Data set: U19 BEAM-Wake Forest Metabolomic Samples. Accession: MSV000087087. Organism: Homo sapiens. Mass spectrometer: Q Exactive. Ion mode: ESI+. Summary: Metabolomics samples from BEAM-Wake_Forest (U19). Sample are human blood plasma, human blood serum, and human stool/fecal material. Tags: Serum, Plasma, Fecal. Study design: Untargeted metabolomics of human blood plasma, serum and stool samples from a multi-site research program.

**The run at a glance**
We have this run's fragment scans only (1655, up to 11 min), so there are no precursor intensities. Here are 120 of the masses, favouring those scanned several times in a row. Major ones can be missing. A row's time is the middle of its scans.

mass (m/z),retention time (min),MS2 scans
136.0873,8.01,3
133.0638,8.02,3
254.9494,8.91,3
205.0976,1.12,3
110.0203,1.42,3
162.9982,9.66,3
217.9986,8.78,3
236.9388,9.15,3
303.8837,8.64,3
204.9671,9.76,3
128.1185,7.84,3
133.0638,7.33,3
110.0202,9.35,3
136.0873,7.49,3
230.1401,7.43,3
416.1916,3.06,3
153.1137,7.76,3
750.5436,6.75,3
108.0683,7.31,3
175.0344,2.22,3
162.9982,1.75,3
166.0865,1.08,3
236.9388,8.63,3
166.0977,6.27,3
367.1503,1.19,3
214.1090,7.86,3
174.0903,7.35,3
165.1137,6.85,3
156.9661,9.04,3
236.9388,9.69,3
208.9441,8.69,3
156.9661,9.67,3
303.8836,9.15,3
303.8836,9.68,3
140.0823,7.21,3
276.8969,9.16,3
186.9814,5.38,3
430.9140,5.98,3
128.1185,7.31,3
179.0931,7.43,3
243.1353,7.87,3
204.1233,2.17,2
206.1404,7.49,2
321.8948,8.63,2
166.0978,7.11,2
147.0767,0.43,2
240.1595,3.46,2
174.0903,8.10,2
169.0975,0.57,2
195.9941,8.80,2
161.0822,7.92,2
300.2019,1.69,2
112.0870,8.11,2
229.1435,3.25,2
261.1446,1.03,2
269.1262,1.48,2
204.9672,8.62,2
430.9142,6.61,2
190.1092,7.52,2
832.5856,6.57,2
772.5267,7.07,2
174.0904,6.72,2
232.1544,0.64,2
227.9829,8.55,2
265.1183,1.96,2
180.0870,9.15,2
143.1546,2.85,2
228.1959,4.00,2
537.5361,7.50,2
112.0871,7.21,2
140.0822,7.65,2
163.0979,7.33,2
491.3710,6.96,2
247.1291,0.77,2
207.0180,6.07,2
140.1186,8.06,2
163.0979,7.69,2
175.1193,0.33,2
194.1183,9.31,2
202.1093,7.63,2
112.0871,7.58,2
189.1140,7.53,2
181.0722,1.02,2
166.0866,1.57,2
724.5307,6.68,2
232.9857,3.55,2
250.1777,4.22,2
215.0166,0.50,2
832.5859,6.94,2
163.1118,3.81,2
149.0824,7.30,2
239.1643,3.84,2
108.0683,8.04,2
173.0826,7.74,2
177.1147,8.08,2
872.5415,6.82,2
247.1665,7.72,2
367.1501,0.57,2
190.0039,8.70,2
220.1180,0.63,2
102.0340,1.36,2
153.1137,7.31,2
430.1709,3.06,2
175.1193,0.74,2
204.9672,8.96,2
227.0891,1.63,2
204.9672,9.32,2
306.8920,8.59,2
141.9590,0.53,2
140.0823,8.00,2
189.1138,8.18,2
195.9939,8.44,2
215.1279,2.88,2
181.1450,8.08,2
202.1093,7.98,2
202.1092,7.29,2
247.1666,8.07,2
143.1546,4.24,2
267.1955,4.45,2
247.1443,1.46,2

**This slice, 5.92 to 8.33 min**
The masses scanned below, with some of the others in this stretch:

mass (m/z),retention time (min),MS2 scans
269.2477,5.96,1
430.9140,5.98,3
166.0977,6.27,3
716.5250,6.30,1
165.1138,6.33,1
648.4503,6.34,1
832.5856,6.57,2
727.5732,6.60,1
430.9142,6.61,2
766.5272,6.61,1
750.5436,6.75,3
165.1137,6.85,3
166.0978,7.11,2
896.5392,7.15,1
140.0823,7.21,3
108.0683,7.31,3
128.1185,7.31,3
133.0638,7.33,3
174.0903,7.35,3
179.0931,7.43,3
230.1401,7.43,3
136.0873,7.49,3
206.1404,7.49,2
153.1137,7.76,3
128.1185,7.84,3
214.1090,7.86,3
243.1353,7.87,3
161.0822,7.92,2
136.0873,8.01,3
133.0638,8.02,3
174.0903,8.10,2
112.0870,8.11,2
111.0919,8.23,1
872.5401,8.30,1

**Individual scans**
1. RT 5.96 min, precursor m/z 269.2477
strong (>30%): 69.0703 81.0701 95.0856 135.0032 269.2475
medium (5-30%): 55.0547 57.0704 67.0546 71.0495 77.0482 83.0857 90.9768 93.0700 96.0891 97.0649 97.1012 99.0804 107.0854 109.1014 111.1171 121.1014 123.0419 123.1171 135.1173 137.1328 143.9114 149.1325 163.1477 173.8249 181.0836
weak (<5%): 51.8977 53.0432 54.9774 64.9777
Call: Peaks explained: 109.1014 C8H13+, 97.1012 C7H13+, 95.0856 C7H11+, 83.0857 C6H11+, 81.0701 C6H9+, 69.0703 C5H9+. The ion is C17H33O2+. Estimated probability 1.00.

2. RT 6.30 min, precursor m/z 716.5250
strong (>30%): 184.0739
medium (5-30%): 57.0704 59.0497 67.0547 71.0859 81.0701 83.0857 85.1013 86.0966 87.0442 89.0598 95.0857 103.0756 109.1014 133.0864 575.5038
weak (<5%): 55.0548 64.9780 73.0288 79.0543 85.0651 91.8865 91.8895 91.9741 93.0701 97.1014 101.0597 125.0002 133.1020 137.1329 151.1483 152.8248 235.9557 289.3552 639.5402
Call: Ion formula probably C39H75NO8P+. A better scan would help confirm this. Estimated probability 0.85.

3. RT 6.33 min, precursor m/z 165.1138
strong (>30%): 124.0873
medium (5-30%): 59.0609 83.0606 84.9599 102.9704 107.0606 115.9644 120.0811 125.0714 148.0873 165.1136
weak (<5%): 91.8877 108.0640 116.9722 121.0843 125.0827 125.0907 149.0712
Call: Fragment formulas: 148.0873 C8H10N3+, 125.0827 C5H9N4+, 124.0873 C6H10N3+, 107.0606 C6H7N2+, 83.0606 C4H7N2+, 59.0609 C2H7N2+. The ion is C8H13N4+. Estimated probability 1.00.

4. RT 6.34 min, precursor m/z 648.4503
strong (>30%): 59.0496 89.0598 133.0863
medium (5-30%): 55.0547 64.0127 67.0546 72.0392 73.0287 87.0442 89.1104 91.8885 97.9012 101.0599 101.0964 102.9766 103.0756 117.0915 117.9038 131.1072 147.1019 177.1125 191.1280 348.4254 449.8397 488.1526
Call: Ion C30H66NO13+, likely [M+NH4]+ of C30H62O13; structure open. Estimated probability 0.83.

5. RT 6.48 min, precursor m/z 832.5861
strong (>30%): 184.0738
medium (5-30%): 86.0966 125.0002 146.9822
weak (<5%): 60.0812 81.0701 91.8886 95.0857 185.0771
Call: Fragment formulas: 184.0738 C5H15NO4P+, 125.0002 C2H6O4P+, 86.0966 C5H12N+. Lipid PC 40:7 (C48H82NO8P, [M+H]+); chains and positions are not fixed. Estimated probability 0.90.

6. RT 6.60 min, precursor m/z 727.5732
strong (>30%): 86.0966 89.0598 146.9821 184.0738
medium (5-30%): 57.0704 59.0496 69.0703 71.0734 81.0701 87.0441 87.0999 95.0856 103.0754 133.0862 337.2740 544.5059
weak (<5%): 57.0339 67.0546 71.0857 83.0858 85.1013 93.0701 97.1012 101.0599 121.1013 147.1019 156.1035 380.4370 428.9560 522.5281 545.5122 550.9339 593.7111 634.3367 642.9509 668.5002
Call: Ion formula probably C39H81N2NaO6P+. The call may need more than this one scan. Estimated probability 0.50.

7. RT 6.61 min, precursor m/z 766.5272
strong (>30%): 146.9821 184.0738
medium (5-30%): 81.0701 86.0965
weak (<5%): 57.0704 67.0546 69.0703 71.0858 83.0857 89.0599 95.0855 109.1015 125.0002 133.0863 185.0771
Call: Low-mass fragments fit 86.0965 C5H12N+, 81.0701 C6H9+.

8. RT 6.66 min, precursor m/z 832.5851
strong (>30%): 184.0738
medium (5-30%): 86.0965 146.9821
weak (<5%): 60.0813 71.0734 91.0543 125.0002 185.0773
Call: Peaks explained: 184.0738 C5H15NO4P+, 125.0002 C2H6O4P+, 86.0965 C5H12N+. Lipid PC 40:7 (C48H82NO8P, [M+H]+); chains and positions are not fixed. Estimated probability 0.91.

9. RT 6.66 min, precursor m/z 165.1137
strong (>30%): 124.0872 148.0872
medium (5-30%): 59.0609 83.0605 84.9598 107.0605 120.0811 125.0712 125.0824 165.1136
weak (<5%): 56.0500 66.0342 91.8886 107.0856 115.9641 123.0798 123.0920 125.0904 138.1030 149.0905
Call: Peaks explained: 148.0872 C8H10N3+, 125.0824 C5H9N4+, 124.0872 C6H10N3+, 107.0605 C6H7N2+, 83.0605 C4H7N2+, 59.0609 C2H7N2+. The ion is C8H13N4+. Estimated probability 1.00.

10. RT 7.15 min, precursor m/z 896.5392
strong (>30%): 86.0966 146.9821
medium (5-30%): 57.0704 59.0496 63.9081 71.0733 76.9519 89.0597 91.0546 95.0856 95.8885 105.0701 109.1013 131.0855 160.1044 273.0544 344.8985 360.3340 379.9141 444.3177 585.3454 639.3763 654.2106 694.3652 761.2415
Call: Low-mass fragments fit 109.1013 C8H13+, 105.0701 C8H9+, 95.0856 C7H11+, 86.0966 C5H12N+, 59.0496 C3H7O+. Possible markers: 86.0966 (leucine or isoleucine immonium).

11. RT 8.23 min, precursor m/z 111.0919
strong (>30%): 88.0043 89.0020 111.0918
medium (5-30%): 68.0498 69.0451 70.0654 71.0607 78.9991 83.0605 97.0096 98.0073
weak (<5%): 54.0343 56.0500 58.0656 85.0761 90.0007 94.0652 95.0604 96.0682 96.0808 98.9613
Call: Mass differences fit C2H4 to 83.0605, C3H6 to 69.0451. Fragment formulas: 95.0604 C5H7N2+, 83.0605 C4H7N2+, 71.0607 C3H7N2+, 70.0654 C4H8N+, 69.0451 C3H5N2+, 68.0498 C4H6N+. The ion is C6H11N2+.

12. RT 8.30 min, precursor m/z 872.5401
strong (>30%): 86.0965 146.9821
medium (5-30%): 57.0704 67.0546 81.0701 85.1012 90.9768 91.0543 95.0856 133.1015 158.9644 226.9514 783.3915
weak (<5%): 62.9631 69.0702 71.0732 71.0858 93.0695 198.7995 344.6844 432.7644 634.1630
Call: Low-mass fragments fit 133.1015 C10H13+, 95.0856 C7H11+, 86.0965 C5H12N+, 85.1012 C6H13+, 81.0701 C6H9+. Possible markers: 86.0965 (leucine or isoleucine immonium).

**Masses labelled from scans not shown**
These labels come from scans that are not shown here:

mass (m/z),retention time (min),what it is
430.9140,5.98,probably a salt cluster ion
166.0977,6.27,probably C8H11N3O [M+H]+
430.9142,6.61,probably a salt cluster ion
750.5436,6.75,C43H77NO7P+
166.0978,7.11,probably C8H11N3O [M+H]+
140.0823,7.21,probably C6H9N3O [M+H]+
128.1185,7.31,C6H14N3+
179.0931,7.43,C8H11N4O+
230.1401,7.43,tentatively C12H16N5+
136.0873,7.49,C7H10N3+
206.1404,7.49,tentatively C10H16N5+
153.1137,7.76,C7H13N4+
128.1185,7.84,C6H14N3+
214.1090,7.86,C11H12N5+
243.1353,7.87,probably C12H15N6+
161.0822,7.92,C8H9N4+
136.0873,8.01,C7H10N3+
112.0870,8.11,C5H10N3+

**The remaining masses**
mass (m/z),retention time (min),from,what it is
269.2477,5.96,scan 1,C17H33O2+
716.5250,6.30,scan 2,tentatively C39H75NO8P+
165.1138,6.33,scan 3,C8H13N4+
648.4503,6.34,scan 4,probably C30H62O13 [M+NH4]+
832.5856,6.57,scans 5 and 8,"PC 40:7, C48H82NO8P [M+H]+"
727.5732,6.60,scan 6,tentatively C39H81N2NaO6P+
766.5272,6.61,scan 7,not assigned
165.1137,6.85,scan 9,C8H13N4+
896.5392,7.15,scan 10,not assigned
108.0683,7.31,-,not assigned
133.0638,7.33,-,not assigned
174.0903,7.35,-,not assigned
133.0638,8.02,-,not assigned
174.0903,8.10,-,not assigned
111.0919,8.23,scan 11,probably C6H11N2+
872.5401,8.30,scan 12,not assigned